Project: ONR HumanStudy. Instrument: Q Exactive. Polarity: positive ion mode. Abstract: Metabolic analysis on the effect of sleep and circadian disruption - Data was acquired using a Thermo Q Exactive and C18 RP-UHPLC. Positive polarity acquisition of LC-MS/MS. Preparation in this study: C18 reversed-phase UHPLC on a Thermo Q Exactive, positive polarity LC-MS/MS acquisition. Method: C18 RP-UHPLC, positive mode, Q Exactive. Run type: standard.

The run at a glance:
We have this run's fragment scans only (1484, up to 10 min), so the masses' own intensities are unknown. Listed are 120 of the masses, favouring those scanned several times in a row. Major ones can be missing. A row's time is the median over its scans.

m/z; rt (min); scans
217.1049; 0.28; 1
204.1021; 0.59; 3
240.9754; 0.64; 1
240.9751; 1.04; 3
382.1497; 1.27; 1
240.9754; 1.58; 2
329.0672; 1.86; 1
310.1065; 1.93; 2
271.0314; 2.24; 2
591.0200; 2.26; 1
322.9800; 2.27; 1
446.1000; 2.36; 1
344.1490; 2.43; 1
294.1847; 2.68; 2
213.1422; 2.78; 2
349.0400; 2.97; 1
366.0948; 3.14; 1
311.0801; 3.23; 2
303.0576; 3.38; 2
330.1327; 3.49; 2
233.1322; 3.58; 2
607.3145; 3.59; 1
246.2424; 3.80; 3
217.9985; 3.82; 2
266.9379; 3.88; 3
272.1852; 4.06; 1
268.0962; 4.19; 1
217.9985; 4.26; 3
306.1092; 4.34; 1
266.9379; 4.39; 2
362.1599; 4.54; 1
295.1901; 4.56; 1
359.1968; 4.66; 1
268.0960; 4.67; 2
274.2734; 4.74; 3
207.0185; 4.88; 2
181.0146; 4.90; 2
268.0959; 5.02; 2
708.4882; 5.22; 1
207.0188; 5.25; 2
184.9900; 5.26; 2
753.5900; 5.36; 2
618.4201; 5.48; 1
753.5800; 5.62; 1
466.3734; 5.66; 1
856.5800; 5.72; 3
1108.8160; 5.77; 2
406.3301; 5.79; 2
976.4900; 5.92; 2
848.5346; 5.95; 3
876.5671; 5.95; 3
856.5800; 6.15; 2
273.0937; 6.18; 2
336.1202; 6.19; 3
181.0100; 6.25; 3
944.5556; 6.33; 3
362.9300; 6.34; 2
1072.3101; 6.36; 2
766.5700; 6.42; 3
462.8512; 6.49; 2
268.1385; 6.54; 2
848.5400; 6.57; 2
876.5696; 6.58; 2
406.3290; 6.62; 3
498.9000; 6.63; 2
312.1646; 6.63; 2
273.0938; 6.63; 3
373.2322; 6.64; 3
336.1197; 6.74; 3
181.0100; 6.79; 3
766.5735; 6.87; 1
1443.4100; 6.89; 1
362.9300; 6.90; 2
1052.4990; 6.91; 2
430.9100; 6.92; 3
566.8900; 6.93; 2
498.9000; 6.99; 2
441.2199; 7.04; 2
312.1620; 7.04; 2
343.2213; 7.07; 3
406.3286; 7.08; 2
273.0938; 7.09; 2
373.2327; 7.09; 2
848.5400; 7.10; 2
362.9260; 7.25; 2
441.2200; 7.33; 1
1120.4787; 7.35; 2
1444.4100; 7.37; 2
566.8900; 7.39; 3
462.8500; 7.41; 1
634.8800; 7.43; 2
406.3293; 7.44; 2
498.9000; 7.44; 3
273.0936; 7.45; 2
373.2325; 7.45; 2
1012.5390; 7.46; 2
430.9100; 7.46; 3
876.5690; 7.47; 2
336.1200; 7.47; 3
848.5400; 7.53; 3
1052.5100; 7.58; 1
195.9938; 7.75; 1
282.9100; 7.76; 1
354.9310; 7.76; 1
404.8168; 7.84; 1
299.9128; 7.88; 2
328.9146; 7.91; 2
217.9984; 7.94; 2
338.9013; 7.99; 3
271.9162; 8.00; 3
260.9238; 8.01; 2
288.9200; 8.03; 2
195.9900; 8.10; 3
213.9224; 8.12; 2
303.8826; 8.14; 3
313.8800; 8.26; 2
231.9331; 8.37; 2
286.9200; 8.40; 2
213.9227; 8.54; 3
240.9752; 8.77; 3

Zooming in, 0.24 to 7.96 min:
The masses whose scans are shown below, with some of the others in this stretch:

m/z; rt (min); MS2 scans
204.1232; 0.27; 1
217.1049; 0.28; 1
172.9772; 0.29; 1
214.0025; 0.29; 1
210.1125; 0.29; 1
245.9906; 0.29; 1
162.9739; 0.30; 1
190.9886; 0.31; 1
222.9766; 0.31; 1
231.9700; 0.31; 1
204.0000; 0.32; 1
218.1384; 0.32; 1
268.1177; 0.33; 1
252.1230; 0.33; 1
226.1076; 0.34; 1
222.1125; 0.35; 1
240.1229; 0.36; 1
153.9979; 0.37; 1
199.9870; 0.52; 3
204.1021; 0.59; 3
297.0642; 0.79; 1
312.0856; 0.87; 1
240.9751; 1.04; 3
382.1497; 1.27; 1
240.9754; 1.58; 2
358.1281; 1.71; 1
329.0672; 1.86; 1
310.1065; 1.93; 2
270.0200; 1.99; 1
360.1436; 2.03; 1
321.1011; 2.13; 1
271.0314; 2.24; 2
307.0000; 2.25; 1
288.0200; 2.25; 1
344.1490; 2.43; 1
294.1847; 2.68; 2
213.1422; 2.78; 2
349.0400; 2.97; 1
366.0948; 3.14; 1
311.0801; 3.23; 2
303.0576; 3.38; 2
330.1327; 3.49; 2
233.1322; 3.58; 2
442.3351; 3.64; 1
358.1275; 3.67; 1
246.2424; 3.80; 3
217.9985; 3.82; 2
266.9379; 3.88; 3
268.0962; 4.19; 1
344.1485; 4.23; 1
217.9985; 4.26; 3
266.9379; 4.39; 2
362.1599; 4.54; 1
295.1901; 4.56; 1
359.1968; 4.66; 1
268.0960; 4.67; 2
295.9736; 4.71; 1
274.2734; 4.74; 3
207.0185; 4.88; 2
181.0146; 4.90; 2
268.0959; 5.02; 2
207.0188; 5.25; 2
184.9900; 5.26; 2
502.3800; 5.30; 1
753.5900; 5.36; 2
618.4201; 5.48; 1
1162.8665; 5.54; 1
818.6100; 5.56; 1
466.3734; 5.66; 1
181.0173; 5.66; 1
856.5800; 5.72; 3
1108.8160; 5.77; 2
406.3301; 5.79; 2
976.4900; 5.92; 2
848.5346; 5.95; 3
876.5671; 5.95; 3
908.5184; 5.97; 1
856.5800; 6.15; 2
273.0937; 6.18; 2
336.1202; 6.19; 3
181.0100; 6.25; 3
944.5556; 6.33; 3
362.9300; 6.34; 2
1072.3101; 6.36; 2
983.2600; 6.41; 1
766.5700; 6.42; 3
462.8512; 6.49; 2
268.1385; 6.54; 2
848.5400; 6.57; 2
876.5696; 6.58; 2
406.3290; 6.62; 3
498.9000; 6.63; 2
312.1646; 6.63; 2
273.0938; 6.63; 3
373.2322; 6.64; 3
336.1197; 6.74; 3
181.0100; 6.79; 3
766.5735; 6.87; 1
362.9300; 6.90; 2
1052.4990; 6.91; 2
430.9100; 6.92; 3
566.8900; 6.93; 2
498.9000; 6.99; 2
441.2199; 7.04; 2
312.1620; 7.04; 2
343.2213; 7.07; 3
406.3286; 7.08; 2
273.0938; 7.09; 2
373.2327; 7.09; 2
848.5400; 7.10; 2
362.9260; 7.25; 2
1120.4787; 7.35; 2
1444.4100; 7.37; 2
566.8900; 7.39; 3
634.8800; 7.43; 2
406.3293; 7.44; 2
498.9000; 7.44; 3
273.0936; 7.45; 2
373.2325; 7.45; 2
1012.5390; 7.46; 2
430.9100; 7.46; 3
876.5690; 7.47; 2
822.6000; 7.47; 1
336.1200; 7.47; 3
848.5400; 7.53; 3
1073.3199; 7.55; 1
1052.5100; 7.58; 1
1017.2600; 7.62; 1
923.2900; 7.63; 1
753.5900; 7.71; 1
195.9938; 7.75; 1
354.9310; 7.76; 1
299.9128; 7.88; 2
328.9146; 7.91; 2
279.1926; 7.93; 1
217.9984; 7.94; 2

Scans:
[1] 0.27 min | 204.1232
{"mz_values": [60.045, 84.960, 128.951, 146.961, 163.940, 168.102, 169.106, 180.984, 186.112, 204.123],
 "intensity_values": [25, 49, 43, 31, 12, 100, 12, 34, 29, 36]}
Best ion formula, uncertain: C9H18NO4+. Much of the strong signal is not assigned to this ion.

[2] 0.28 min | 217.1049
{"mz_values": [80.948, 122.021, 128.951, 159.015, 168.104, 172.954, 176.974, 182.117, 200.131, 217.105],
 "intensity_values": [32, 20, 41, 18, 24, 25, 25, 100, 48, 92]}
No formula scored well. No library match.

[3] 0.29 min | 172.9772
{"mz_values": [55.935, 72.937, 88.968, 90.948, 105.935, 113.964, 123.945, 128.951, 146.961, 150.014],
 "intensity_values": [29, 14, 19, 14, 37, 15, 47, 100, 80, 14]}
Likely inorganic or metal-containing ion. Estimated probability 0.80.

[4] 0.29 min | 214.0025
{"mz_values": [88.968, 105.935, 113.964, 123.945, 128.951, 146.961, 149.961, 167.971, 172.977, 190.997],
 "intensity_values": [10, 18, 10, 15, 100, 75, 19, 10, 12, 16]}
Likely inorganic or metal-containing ion. Estimated probability 0.80.

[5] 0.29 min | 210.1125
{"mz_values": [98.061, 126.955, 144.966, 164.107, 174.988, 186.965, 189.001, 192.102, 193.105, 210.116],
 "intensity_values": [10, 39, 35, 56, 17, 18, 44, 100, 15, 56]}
Mass differences fit H2O to 192.102, CH2O2 to 164.107. No formula scored well. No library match.

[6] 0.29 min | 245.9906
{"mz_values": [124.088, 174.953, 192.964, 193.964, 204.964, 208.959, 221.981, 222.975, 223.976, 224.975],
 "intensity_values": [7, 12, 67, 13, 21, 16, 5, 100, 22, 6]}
Likely inorganic or metal-containing ion. Estimated probability 0.80.

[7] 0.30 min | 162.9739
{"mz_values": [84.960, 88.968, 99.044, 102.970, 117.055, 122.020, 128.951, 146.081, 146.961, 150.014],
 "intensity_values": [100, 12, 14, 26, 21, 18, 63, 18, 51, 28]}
No formula scored well. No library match.

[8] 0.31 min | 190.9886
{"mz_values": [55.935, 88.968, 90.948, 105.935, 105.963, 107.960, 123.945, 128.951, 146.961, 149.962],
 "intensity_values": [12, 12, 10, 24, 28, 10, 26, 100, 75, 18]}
Likely inorganic or metal-containing ion. Estimated probability 0.80.

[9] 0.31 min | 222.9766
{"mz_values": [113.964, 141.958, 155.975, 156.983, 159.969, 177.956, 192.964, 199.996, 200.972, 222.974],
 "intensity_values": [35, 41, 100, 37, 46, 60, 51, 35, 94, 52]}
Likely inorganic or metal-containing ion. Estimated probability 0.80.

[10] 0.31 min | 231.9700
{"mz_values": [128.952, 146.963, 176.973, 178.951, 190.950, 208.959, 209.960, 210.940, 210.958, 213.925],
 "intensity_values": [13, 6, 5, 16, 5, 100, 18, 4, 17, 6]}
Likely inorganic or metal-containing ion. Estimated probability 0.80.

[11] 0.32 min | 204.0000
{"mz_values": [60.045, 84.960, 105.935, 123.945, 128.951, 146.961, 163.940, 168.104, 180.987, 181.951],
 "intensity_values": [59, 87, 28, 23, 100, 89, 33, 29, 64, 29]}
Likely inorganic or metal-containing ion. Estimated probability 0.80.

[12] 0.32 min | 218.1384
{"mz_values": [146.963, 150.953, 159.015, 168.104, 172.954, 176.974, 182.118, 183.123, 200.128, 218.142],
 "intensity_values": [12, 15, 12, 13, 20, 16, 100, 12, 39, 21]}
The ion is C10H20NO4+. This scan alone may not settle the call. Estimated probability 0.97.
Annotated peaks: 182.118 = C10H16NO2+ loss of 2 H2O; 200.128 = C10H18NO3+ loss of H2O

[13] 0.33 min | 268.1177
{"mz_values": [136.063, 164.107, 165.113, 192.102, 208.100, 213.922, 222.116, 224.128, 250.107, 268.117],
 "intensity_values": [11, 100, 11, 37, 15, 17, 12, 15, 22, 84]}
Mass differences fit H2O to 250.107, CO2 to 224.128. Candidate ion formulas, none certain: C13H18NO5+ 0.93. The first would be C13H17NO5 as [M+H]+. Under C13H18NO5+: peaks explained: 250.107 C13H16NO4+, 224.128 C12H18NO3+, 192.102 C11H14NO2+, 164.107 C10H14NO+. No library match.

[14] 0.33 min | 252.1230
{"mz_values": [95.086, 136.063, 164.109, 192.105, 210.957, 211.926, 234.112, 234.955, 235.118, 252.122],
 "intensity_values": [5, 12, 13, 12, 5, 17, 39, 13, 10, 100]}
Best ion formula, uncertain: C13H18NO4+. This scan alone may not settle the call.

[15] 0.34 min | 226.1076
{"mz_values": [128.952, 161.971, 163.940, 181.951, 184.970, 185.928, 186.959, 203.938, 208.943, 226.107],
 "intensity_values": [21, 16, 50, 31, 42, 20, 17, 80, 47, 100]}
Best ion formula, uncertain: C11H16NO4+. This scan alone may not settle the call. Much of the strong signal is not assigned to this ion.

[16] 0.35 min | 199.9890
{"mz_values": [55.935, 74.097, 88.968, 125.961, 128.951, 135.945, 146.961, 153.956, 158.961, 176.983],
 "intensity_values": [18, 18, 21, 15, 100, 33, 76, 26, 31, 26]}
Likely inorganic or metal-containing ion. Estimated probability 0.80.

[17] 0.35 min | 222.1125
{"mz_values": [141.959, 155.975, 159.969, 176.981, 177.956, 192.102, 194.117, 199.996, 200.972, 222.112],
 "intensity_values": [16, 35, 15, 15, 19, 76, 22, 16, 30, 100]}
Best ion formula, uncertain: C12H16NO3+.

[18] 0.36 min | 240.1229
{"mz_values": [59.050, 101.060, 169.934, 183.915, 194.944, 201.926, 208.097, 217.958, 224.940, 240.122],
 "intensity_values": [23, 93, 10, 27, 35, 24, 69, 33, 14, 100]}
Best ion formula, uncertain: C12H18NO4+. Estimated probability 0.61.
Annotated peaks: 59.050 = C3H7O+; 101.060 = C5H9O2+; 208.097 = C11H14NO3+ loss of CH4O; 240.122 = C12H18NO4+ precursor

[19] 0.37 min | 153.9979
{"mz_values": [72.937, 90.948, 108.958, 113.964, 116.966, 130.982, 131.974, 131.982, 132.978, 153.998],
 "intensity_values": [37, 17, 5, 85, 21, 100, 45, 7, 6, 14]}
Likely inorganic or metal-containing ion. Estimated probability 0.80.

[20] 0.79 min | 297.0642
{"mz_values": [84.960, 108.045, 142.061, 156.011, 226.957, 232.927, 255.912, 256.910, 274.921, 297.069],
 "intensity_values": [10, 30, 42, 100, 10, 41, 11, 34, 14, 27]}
No formula scored well. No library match.

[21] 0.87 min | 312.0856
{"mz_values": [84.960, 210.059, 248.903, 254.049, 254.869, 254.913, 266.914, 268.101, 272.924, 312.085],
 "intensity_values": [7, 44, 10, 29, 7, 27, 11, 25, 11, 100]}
Best ion formula, uncertain: C15H15NNaO5+. Another ion of the same compound would help confirm this. Much of the strong signal is not assigned to this ion.

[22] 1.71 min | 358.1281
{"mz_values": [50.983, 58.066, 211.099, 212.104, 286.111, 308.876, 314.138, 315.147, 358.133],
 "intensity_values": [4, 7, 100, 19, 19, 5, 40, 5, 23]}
Mass differences fit CO2 to 314.138. Candidate ion formulas, none certain: C14H25NNaO6S+ 0.15. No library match.

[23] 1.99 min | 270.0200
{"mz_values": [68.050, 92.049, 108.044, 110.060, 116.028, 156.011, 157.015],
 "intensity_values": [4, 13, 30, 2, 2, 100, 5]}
No formula scored well. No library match.

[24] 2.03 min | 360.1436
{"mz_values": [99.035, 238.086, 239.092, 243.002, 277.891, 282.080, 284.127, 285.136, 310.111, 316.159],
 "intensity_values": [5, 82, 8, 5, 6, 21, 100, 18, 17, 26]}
Candidate ion formulas, none certain: C19H22NO6+ 0.88. Under C19H22NO6+: fragment formulas: 284.127 C17H18NO3+, 238.086 C15H12NO2+. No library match.

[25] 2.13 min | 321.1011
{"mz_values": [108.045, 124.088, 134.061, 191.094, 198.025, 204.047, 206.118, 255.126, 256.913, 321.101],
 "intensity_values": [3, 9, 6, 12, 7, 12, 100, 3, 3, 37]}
Likely N4-Acetylsulfamethazine, CC(=O)Nc1ccc(S(=O)(=O)Nc2nc(C)cc(C)n2)cc1 (C14H16N4O3S, [M+H]+). Estimated probability 0.74. Class: Benzene and substituted derivatives.
Chance of each structure for C14H16N4O3S [M+H]+: N4-Acetylsulfamethazine, CC(=O)Nc1ccc(S(=O)(=O)Nc2nc(C)cc(C)n2)cc1, p=0.74; CC(=O)Nc1ccc(S(=O)(=O)Nc2cc(C)nc(C)n2)cc1, p=0.07; other, p=0.19
Annotated peaks: 191.094 = C11H13NO2+•; 204.047 = C11H10NOS+; 206.118 = C12H16NO2+; 321.101 = C14H17N4O3S+ precursor

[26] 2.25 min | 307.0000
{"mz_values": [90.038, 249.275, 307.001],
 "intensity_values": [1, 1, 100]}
Best ion formula, uncertain: C10H9ClN4NaO2S+. Another ion of the same compound would help confirm this.

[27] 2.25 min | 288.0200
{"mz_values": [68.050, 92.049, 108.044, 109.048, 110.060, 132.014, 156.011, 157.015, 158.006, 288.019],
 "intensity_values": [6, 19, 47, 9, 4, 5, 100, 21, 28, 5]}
Tentatively Cc1onc(NS(=O)(=O)c2ccc(N)cc2)c1Cl (C10H10ClN3O3S, [M+H]+). Estimated probability 0.67.
Chance of each structure for C10H10ClN3O3S [M+H]+: Cc1onc(NS(=O)(=O)c2ccc(N)cc2)c1Cl, p=0.67; other, p=0.33
Annotated peaks: 68.050 = C4H6N+; 92.049 = C6H6N+; 108.044 = C6H6NO+; 156.011 = C6H6NO2S+; 288.019 = C10H11ClN3O3S+ precursor

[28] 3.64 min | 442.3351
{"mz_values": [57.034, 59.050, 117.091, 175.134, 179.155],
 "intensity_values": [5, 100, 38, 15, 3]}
Likely PPG (7), CC(O)COC(C)COC(C)COC(C)COC(C)COC(C)COC(C)CO (C21H44O8, [M+NH4]+). Estimated probability 0.85. Class: Organooxygen compounds.
Chance of each structure for C21H44O8 [M+NH4]+: PPG (7), CC(O)COC(C)COC(C)COC(C)COC(C)COC(C)COC(C)CO, p=0.85; CC(O)COCC(C)OCC(C)OCC(C)OCC(C)OCC(C)OCC(C)O, p=0.03; other, p=0.12
Annotated peaks: 57.034 = C3H5O+; 59.050 = C3H7O+; 117.091 = C6H13O2+

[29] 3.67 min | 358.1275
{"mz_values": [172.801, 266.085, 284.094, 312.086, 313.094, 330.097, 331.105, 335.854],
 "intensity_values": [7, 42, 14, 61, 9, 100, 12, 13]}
Likely formula C19H19NO6 ([M+H]+, ion C19H20NO6+). Estimated probability 0.88.
Chance of each structure for C19H19NO6 [M+H]+: CCOC(=O)c1cn2c(cc1=O)-c1cc3c(cc1CC2)OCC(O)CO3, p=0.10; other, p=0.90
Annotated peaks: 312.086 = C17H14NO5+ loss of C2H6O; 330.097 = C17H16NO6+ loss of C2H4; 331.105 = C17H17NO6+•

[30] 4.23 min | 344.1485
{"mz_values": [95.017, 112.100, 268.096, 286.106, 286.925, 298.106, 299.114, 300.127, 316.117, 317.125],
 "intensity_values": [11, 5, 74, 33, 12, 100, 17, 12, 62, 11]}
Likely formula C19H21NO5 ([M+H]+, ion C19H22NO5+). Estimated probability 0.84.
Annotated peaks: 268.096 = C16H14NO3+ loss of C3H8O2; 286.106 = C16H16NO4+ loss of C3H6O; 298.106 = C17H16NO4+ loss of C2H6O; 299.114 = C17H17NO4+•; 316.117 = C17H18NO5+ loss of C2H4; 317.125 = C17H19NO5+•

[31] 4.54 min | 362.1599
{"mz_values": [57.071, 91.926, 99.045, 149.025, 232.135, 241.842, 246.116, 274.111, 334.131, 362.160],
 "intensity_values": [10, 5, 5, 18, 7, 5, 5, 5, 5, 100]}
Mass differences fit C2H4 to 334.131. No formula scored well. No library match.

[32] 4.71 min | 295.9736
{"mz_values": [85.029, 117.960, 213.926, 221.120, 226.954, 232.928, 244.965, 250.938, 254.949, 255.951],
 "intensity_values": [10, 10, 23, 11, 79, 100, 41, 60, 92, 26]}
Likely inorganic or metal-containing ion. Estimated probability 0.80.

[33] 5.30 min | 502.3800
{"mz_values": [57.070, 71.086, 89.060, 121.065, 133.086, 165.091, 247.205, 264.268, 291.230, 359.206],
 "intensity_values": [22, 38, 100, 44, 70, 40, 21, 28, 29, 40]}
No formula scored well. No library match.

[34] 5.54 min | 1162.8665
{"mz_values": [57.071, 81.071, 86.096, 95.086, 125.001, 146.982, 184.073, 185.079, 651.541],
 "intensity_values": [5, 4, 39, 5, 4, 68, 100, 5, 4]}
No formula scored well. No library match.

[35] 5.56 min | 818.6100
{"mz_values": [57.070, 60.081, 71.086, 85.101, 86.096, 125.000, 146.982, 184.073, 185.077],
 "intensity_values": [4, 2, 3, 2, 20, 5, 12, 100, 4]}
Likely formula C48H84NO7P ([M+H]+, ion C48H85NO7P+). Estimated probability 0.89. Class: Glycerophospholipids.
Annotated peaks: 86.096 = C5H12N+; 125.000 = C2H6O4P+; 184.073 = C5H15NO4P+

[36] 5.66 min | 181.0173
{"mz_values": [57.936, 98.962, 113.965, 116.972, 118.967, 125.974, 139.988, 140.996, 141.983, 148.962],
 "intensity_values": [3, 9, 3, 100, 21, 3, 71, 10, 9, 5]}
Likely inorganic or metal-containing ion. Estimated probability 0.80.

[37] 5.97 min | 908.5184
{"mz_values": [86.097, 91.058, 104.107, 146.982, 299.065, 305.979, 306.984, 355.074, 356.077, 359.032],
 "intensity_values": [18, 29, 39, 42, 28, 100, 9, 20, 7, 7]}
No formula scored well. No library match.

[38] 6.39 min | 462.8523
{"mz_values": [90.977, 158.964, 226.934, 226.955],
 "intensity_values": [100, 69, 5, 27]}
Likely salt cluster ion: C4H8O10Cl2Na6K+. Estimated probability 0.87.

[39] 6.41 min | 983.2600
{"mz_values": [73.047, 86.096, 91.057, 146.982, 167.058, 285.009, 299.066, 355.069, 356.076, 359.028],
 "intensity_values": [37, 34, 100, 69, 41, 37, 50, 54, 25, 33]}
No formula scored well. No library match.

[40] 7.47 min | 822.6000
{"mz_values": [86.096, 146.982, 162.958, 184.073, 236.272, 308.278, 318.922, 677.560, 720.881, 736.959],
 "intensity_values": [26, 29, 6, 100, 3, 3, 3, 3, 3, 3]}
Best ion formula, uncertain: C47H85NO8P+.
Annotated peaks: 86.096 = C5H12N+; 184.073 = C5H15NO4P+

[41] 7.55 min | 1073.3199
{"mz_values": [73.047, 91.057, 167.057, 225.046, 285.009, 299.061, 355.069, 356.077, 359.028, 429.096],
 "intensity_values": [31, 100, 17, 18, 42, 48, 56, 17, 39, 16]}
Likely siloxane background ion. Estimated probability 0.95.

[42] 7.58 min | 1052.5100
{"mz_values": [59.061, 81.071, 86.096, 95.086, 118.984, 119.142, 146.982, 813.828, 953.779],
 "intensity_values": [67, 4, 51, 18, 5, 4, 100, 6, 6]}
No formula scored well. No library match.

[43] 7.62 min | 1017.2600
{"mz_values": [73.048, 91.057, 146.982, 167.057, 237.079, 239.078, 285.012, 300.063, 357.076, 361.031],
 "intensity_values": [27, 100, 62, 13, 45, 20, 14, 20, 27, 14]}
No formula scored well. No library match.

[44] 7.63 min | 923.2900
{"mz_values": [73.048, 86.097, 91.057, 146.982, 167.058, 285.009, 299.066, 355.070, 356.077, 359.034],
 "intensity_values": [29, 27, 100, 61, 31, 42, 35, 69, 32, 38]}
Likely siloxane background ion. Estimated probability 0.95.

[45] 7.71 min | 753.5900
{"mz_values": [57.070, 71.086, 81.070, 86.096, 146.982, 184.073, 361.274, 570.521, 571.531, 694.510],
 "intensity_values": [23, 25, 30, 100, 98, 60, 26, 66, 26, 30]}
Best ion formula, uncertain: C41H83N2NaO6P+. This scan alone may not settle the call. Estimated probability 0.90.
Annotated peaks: 57.070 = C4H9+; 71.086 = C5H11+; 81.070 = C6H9+; 86.096 = C5H12N+; 146.982 = C2H5NaO4P+; 694.510 = C38H74NNaO6P+ loss of C3H9N

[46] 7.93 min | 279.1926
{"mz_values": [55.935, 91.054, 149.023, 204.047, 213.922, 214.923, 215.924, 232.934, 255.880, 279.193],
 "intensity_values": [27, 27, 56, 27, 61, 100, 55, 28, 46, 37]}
No formula scored well. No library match.

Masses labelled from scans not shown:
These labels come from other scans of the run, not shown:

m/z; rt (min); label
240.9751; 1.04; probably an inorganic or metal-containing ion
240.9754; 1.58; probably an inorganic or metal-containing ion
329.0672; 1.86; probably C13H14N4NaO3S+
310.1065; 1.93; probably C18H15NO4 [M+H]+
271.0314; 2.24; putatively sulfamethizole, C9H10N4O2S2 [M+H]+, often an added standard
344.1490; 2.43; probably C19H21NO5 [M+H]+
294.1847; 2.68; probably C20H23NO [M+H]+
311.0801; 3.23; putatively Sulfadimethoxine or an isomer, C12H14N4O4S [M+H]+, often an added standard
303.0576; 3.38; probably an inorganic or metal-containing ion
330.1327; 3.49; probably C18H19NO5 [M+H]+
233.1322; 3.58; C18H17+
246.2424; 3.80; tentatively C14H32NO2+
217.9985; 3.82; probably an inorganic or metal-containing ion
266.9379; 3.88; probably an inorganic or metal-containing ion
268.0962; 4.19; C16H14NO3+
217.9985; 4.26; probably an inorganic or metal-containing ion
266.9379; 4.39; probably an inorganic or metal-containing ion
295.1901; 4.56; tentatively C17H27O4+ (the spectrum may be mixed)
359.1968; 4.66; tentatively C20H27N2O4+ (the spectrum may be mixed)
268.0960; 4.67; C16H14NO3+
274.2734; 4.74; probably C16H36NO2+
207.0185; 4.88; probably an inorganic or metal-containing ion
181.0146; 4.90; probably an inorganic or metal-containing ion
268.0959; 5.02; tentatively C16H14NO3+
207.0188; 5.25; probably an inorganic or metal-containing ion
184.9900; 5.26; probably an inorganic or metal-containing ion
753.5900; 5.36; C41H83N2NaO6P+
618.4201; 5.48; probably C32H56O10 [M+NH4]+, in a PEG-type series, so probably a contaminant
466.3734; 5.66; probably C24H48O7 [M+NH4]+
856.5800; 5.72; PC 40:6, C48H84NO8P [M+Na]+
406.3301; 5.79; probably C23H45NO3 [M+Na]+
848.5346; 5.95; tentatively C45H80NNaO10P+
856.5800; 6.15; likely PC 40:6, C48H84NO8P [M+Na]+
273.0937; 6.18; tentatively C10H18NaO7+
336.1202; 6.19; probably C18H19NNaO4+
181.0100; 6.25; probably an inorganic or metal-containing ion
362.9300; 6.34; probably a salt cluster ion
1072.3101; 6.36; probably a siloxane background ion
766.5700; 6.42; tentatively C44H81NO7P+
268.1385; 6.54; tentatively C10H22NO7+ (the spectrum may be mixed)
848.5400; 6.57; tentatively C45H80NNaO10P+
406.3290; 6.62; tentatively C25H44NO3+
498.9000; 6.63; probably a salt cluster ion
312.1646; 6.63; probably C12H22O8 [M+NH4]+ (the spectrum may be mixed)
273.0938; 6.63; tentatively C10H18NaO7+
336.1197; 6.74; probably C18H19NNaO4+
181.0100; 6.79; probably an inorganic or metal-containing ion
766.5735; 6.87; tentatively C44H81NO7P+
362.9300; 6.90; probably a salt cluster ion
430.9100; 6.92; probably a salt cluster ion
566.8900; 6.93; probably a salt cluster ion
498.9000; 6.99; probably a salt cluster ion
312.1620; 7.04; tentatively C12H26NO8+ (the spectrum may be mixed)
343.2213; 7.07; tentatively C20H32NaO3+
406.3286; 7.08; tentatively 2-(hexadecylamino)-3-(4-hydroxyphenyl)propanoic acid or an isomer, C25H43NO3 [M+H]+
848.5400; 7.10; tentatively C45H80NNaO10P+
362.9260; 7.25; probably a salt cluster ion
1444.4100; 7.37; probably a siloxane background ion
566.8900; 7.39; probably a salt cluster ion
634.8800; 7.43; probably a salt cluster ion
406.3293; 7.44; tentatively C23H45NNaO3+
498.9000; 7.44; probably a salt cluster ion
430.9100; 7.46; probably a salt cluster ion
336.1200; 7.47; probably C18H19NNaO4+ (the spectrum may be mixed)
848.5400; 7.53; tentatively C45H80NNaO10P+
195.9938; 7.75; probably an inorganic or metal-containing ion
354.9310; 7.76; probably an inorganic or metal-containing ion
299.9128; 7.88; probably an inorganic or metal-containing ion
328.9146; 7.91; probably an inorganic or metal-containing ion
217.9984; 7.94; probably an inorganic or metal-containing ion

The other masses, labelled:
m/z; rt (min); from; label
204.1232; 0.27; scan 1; tentatively C9H18NO4+ (the spectrum may be mixed)
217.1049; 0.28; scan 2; unknown
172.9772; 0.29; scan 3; probably an inorganic or metal-containing ion
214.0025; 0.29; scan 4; probably an inorganic or metal-containing ion
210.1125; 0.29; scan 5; unknown
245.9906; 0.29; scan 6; probably an inorganic or metal-containing ion
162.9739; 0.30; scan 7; unknown
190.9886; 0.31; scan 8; probably an inorganic or metal-containing ion
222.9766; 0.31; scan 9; probably an inorganic or metal-containing ion
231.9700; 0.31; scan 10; probably an inorganic or metal-containing ion
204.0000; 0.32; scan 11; probably an inorganic or metal-containing ion
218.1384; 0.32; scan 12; probably C10H20NO4+
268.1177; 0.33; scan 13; unknown
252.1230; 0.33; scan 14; tentatively C13H18NO4+
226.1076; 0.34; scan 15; tentatively C11H16NO4+ (the spectrum may be mixed)
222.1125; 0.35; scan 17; tentatively C12H16NO3+
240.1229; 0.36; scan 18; tentatively C12H18NO4+
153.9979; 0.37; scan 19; probably an inorganic or metal-containing ion
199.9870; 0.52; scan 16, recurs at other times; probably an inorganic or metal-containing ion (perhaps background, or a peak's tail)
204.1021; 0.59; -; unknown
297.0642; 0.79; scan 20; unknown
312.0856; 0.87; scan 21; tentatively C15H15NNaO5+ (the spectrum may be mixed)
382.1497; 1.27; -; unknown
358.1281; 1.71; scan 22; unknown
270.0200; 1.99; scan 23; unknown
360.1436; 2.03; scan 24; unknown
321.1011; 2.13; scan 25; likely N4-Acetylsulfamethazine, C14H16N4O3S [M+H]+
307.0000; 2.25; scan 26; tentatively C10H9ClN4NaO2S+
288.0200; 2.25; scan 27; tentatively Cc1onc(NS(=O)(=O)c2ccc(N)cc2)c1Cl, C10H10ClN3O3S [M+H]+, often an added standard
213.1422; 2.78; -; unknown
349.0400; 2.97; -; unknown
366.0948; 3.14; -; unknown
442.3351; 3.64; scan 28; likely PPG (7), C21H44O8 [M+NH4]+, usually a lab contaminant
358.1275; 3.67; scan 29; probably C19H19NO6 [M+H]+
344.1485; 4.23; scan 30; probably C19H21NO5 [M+H]+
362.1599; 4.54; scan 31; unknown
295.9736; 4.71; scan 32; probably an inorganic or metal-containing ion
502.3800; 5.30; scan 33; unknown
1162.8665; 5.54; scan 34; unknown
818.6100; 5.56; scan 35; probably C48H84NO7P [M+H]+
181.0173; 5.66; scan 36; probably an inorganic or metal-containing ion
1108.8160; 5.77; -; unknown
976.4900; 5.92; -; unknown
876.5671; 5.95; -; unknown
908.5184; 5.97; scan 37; unknown
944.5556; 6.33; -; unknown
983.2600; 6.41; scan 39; unknown
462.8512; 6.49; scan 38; probably a salt cluster ion
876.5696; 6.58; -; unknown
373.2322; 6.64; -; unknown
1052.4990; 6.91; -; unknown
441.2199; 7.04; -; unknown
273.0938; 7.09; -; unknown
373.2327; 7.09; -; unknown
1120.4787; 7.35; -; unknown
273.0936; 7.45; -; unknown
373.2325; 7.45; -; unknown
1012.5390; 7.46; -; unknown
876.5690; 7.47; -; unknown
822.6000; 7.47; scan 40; tentatively C47H85NO8P+
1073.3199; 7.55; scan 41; probably a siloxane background ion
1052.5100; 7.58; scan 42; unknown
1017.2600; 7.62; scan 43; unknown
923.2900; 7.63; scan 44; probably a siloxane background ion
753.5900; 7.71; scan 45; tentatively C41H83N2NaO6P+
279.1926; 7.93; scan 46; unknown